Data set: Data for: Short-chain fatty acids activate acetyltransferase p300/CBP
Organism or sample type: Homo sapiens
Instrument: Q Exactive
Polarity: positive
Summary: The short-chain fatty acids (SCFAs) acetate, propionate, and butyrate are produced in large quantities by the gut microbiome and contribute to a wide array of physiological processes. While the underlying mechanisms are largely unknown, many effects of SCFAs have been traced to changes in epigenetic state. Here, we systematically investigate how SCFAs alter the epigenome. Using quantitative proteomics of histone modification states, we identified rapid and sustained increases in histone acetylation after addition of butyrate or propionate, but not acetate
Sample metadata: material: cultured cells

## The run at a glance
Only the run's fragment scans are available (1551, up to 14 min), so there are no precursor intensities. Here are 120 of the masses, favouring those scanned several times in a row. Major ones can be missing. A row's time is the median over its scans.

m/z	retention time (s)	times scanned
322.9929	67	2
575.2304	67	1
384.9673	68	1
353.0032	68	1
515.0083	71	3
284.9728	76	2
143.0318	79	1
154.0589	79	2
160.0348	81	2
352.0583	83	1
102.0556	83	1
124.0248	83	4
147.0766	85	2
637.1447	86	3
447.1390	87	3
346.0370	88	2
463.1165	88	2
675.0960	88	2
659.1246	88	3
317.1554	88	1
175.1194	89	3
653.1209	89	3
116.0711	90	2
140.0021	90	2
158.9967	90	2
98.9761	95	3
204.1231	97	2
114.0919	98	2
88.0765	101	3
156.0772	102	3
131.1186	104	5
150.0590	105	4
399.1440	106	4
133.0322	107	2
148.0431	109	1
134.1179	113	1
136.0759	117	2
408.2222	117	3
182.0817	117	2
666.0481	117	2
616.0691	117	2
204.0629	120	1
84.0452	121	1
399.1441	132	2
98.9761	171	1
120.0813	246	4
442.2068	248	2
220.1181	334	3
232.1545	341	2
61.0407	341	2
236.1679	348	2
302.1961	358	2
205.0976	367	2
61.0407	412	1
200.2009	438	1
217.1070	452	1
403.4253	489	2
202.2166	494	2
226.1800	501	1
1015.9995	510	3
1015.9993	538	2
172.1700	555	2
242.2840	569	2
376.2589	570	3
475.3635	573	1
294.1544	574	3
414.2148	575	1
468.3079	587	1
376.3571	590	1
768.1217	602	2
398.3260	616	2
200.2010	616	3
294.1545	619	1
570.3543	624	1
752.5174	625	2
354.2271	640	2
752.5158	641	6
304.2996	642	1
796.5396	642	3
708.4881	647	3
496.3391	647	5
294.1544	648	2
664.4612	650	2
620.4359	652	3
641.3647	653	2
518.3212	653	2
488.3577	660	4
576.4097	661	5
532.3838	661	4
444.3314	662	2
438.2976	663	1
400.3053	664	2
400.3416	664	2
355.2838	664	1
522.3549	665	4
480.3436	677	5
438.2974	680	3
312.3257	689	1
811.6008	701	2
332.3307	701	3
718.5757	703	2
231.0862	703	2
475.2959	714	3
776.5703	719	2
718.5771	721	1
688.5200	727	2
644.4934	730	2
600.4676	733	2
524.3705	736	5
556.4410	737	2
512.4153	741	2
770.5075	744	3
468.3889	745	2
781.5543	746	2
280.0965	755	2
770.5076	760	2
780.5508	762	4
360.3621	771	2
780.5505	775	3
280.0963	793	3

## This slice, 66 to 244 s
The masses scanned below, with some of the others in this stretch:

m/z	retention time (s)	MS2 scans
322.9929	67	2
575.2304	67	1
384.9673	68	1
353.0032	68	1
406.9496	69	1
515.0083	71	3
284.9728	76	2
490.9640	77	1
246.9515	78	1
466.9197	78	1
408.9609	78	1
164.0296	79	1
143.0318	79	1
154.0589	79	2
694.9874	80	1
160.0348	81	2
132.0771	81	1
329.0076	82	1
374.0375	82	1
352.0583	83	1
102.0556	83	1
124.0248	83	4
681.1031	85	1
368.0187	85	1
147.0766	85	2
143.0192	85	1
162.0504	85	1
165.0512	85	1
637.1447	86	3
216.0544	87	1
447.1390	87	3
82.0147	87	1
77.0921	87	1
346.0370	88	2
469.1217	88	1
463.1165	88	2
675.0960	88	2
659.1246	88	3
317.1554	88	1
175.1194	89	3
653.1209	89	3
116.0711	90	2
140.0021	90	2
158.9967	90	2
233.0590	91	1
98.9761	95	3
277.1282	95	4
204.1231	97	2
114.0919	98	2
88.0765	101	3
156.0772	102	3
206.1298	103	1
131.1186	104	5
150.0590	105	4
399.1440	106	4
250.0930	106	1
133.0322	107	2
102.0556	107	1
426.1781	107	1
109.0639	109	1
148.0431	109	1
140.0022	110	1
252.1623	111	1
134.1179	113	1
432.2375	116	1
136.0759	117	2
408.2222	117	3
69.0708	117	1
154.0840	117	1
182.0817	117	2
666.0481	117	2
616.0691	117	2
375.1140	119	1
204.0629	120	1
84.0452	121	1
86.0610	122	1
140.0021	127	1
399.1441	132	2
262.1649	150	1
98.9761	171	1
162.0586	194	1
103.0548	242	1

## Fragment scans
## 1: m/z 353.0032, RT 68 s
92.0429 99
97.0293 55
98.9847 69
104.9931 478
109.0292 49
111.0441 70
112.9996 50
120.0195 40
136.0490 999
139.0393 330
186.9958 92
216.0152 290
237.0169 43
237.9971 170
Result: Composition C7H15O12P2+; not identified further. A better scan would help confirm this.

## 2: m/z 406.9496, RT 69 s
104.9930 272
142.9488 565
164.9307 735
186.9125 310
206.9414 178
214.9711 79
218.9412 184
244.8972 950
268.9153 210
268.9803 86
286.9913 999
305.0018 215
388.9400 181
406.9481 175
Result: Reads as inorganic or metal-containing ion. Confidence 0.80.

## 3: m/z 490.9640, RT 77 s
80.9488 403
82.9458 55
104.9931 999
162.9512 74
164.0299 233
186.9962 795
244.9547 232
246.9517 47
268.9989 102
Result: Probably not a sample metabolite as such: salt cluster ion, C10H15O10ClNa7+. Confidence 0.83.

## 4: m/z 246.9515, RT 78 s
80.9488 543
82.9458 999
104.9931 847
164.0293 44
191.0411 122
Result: Reads as inorganic or metal-containing ion. Confidence 0.80.

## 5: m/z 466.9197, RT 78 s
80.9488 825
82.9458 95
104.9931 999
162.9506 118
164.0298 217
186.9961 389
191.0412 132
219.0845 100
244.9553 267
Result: Probably not a sample metabolite as such: salt cluster ion, C8H12O8Cl2Na7+. Confidence 0.94.

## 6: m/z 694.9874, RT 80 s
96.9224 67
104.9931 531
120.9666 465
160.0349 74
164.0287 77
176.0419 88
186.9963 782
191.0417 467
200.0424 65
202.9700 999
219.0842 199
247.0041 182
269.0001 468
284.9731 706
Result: Reads as inorganic or metal-containing ion. Confidence 0.80.

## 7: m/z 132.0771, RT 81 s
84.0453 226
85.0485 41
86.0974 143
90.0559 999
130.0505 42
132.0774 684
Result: Likely Creatine, CN(CC(=O)O)C(=N)N (C4H9N3O2, [M+H]+). Confidence 0.86.
Peaks:
132.0774 precursor
90.0559 C3H8NO2+
Structure candidates for C4H9N3O2 [M+H]+, most likely first:
86% Creatine, CN(CC(=O)O)C(=N)N
14% something else

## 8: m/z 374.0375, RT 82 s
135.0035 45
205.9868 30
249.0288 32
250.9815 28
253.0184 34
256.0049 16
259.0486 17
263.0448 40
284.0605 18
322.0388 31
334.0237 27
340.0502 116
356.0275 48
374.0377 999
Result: Mass differences fit H2O to 356.0275, H2S to 340.0502.

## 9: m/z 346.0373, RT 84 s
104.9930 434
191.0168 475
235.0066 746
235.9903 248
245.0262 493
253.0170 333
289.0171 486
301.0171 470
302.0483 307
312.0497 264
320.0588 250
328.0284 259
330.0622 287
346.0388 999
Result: Mass differences fit H2O to 328.0284, H2S to 312.0497, CO2 to 302.0483, CH3NO to 301.0171.

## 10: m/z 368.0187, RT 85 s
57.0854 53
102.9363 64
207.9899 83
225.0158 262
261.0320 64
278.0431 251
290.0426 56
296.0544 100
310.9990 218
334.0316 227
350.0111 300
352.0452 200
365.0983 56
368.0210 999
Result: Candidate ion formulas, none certain: C13H10N3O8S+, score 0.52. The first would be C13H9N3O8S as [M+H]+. If C13H10N3O8S+: assigned product ions: 350.0111 C13H8N3O7S+, 334.0316 C13H8N3O8+, 310.9990 C11H7N2O7S+, 296.0544 C11H10N3O7+, 290.0426 C12H8N3O6+, 278.0431 C11H8N3O6+, 225.0158 C8H5N2O6+. Mass differences fit H2O to 350.0111, H2S to 334.0316.

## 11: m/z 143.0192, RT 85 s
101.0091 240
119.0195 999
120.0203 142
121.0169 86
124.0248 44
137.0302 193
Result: Probably not a sample metabolite as such: magnesium adduct ion, MgC4H7O4+. Confidence 0.52.

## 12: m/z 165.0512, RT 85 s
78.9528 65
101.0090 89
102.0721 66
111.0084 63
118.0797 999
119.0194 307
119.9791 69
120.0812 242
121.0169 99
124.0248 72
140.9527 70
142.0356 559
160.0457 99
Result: No annotation.

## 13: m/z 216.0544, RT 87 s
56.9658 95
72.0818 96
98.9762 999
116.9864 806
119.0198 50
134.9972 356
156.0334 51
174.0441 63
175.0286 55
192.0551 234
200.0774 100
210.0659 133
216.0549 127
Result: Probably not a sample metabolite as such: calcium adduct ion, CaC7H14NO4+. Confidence 0.66.

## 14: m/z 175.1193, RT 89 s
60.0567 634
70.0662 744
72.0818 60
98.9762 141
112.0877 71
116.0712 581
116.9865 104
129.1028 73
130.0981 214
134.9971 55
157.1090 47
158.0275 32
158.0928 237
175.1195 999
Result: Arginine, C6H14N4O2, [M+H]+, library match (level 2). SMILES C(=O)(O)C(N)CCCN=C(N)N.
Peaks:
175.1195 precursor
158.0928 C6H12N3O2+
157.1090 C6H13N4O+
130.0981 C5H12N3O+
116.0712 C5H10NO2+
112.0877 C5H10N3+
72.0818 C4H10N+
70.0662 C4H8N+

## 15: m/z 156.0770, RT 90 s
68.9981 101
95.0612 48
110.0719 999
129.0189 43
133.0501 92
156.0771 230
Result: Neutral formula C6H9N3O2 ([M+H]+); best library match histidine, SMILES NC(Cc1cnc[nH]1)C(=O)O. Class: Organic acids and derivatives / Carboxylic acids and derivatives.
Peaks:
156.0771 precursor
110.0719 C5H8N3+ histidine immonium
95.0612 C5H7N2+

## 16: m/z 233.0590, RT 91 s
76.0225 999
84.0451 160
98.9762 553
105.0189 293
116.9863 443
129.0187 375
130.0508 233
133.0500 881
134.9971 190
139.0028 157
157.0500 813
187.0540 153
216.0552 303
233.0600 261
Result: Best ion formula, uncertain: C8H13N2O4S+. Confidence 0.88. Class: Carboxylic acids and derivatives.
Peaks:
233.0600 precursor
187.0540 C7H11N2O2S+
157.0500 C7H9O4+
133.0500 C5H9O4+
130.0508 C5H8NO3+
129.0187 C5H5O4+
105.0189 C3H5O4+
98.9762 H3O4S+
84.0451 C4H6NO+
76.0225 C2H6NS+

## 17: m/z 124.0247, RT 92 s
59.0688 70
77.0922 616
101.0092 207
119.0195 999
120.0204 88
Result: Probably not a sample metabolite as such: magnesium adduct ion, MgC4H6NO2+. A better scan would help confirm this. Confidence 0.88.

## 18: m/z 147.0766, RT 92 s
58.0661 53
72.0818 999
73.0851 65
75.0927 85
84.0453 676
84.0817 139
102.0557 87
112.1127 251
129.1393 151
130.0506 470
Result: Likely Glutamine, NC(=O)CCC(N)C(=O)O (C5H10N2O3, [M+H]+). Confidence 0.85.
Peaks:
130.0506 C5H8NO3+
102.0557 C4H8NO2+
84.0453 C4H6NO+
75.0927 C3H11N2+
72.0818 C4H10N+
58.0661 C3H8N+
Structure candidates for C5H10N2O3 [M+H]+, most likely first:
85% Glutamine, NC(=O)CCC(N)C(=O)O
15% something else

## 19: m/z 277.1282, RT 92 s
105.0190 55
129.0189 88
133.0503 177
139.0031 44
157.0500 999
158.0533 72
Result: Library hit: Triethyl citrate; C12H20O7; [M+H]+; C(O)(CC(=O)OCC)(CC(=O)OCC)C(=O)OCC. Compound class: Organic acids and derivatives > Carboxylic acids and derivatives.
Peaks:
157.0500 C7H9O4+
133.0503 C5H9O4+
129.0189 C5H5O4+
105.0190 C3H5O4+

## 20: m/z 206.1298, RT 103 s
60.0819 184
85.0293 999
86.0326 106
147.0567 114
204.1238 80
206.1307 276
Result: Best ion formula, uncertain: C9H18NO4+. The selected precursor is its M+2 isotope peak. Confidence 0.65.

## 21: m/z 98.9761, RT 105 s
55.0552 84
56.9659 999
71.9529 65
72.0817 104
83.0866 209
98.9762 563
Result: Reads as inorganic or metal-containing ion. A better scan would help confirm this. Confidence 0.59.

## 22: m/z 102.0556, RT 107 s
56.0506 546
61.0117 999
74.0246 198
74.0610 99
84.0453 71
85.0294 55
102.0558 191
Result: Composition C4H8NO2+; not identified further. May be an in-source fragment. Much of the strong signal is not assigned to this ion.

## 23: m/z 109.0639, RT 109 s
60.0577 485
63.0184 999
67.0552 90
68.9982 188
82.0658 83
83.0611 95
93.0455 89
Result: By mass alone: 67.0552 C5H7+.

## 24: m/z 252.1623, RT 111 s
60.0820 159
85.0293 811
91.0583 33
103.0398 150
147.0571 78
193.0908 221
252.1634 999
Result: Candidate ion formulas, none certain: C11H26NO3S+, score 0.60. If C11H26NO3S+: assigned ions: 193.0908 C8H17O3S+, 103.0398 C4H7O3+, 91.0583 C4H11S+, 85.0293 C4H5O2+, 60.0820 C3H10N+. Mass differences fit C3H9N to 193.0908.

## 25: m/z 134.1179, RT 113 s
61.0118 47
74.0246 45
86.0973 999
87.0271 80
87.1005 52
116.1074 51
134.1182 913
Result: Candidate ion formulas, none certain: C6H16NO2+, score 0.85. If C6H16NO2+: fragments: 116.1074 C6H14NO+, 86.0973 C5H12N+.

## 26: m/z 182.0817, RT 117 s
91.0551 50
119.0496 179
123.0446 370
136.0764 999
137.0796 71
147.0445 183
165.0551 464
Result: Level 2: Tyrosine | C9H11NO3 | [M+H]+ | NC(Cc1ccc(O)cc1)C(=O)O. (Carboxylic acids and derivatives).
Peaks:
165.0551 C9H9O3+
147.0445 C9H7O2+
136.0764 C8H10NO+
123.0446 C7H7O2+
119.0496 C8H7O+
91.0551 C7H7+

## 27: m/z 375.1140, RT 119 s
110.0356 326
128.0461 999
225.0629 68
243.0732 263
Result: Likely Nc1c(C(=O)NC(CC(=O)O)C(=O)O)ncn1C1OC(CO)C(O)C1O (C13H18N4O9, [M+H]+). Confidence 0.74. Class: Purine nucleosides.
Peaks:
243.0732 C8H11N4O5+
128.0461 C4H6N3O2+
110.0356 C4H4N3O+
Structure candidates for C13H18N4O9 [M+H]+, most likely first:
74% Nc1c(C(=O)NC(CC(=O)O)C(=O)O)ncn1C1OC(CO)C(O)C1O
26% something else

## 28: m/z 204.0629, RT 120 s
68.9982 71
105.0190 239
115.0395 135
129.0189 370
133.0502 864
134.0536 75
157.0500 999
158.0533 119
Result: Appears at about the same time as scan 26, and the two masses fit one molecule, C9H11NO3, as [M+H]+ there and [M+Na]+ here. Likely Tyrosine, NC(Cc1ccc(O)cc1)C(=O)O (C9H11NO3, [M+Na]+). Confidence 0.84. Class: Carboxylic acids and derivatives. This ion alone may not settle the call.
Peaks:
157.0500 C8H8NNaO+•
129.0189 C6H4NNaO+•
115.0395 C5H7O3+
68.9982 C3HO2+

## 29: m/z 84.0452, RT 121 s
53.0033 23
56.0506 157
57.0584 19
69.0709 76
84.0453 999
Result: Mass differences fit CO to 56.0506, CH5N to 53.0033. By mass alone: 56.0506 C3H6N+.

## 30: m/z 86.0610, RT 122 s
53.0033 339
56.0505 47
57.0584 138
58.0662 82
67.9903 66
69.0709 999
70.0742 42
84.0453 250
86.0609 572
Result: By mass alone: 84.0453 C4H6NO+, 58.0662 C3H8N+. Often a marker: 84.0453 (glutamate or glutamine fragment); isomers are possible.

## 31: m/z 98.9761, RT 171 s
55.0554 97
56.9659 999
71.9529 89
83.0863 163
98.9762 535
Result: Reads as inorganic or metal-containing ion. Confidence 0.80.

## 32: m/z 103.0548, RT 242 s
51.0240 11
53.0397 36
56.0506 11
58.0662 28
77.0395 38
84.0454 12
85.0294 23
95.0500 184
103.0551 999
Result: Composition C8H7+; not identified further. A better scan would help confirm this.

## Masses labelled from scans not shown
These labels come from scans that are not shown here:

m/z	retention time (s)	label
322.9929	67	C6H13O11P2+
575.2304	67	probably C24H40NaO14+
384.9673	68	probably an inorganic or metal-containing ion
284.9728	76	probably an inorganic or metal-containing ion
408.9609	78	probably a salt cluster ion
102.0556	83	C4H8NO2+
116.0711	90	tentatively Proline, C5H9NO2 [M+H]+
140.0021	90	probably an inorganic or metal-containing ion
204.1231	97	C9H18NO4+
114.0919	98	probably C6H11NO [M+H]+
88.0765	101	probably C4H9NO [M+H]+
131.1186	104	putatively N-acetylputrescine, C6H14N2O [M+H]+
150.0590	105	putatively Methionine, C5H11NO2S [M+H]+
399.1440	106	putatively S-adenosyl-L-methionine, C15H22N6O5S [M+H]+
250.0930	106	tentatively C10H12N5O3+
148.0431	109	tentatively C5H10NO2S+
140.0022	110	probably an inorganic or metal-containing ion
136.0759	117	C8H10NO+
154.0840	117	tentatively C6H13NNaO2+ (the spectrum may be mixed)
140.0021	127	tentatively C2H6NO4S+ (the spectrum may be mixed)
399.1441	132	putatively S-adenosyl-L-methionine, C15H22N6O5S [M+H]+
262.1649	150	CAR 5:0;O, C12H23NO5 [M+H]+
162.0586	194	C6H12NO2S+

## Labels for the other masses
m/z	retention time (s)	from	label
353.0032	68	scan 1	probably C7H15O12P2+
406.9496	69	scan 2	probably an inorganic or metal-containing ion
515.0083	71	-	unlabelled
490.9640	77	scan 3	probably a salt cluster ion
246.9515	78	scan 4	probably an inorganic or metal-containing ion
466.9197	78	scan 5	probably a salt cluster ion
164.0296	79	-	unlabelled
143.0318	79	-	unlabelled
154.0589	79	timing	probably [M+Na]+ of the molecule that gives 132.0771 (likely Creatine)
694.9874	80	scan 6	probably an inorganic or metal-containing ion
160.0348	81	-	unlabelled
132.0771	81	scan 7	likely Creatine, C4H9N3O2 [M+H]+
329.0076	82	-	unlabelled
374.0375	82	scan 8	unlabelled
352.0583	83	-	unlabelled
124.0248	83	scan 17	probably a magnesium adduct ion
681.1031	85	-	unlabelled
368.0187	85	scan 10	unlabelled
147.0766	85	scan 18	likely Glutamine, C5H10N2O3 [M+H]+
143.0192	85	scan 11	probably a magnesium adduct ion
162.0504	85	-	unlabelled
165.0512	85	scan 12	unlabelled
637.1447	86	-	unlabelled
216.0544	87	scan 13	probably a calcium adduct ion
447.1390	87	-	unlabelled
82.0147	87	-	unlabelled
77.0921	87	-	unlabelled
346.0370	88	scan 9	unlabelled
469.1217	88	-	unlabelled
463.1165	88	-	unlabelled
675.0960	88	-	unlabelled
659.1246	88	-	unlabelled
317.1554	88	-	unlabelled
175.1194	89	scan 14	putatively Arginine, C6H14N4O2 [M+H]+
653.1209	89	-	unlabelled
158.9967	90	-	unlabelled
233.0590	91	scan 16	tentatively C8H13N2O4S+
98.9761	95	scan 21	probably an inorganic or metal-containing ion
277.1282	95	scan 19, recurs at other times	putatively Triethyl citrate, C12H20O7 [M+H]+, usually a lab contaminant (perhaps background, or a peak's tail)
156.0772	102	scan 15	putatively histidine, C6H9N3O2 [M+H]+
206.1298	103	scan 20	perhaps an isotope peak of C9H18NO4+
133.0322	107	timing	probably [M+H-NH3]+ of the molecule that gives 150.0590 (putatively Methionine)
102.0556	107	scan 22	probably C4H8NO2+ (the spectrum may be mixed)
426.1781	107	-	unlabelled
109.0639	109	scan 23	unlabelled
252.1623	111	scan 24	unlabelled
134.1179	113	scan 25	unlabelled
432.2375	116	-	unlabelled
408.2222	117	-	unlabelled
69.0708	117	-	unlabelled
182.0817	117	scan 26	putatively Tyrosine, C9H11NO3 [M+H]+
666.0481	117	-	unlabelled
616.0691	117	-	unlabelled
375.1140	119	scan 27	likely Nc1c(C(=O)NC(CC(=O)O)C(=O)O)ncn1C1OC(CO)C(O)C1O, C13H18N4O9 [M+H]+
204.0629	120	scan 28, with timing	probably [M+Na]+ of the molecule that gives 182.0817 (putatively Tyrosine)
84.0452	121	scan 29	unlabelled
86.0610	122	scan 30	unlabelled
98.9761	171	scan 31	probably an inorganic or metal-containing ion
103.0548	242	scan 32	probably C8H7+

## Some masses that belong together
- At 81 s, 2 masses probably come from one molecule, likely Creatine (C4H9N3O2): 132.0771 [M+H]+ and 154.0589 [M+Na]+.
- At 105 s, 2 masses probably come from one molecule, putatively Methionine (C5H11NO2S): 150.0590 [M+H]+ and 133.0322 [M+H-NH3]+.
- At 117 s, 2 masses probably come from one molecule, putatively Tyrosine (C9H11NO3): 182.0817 [M+H]+ and 204.0629 [M+Na]+.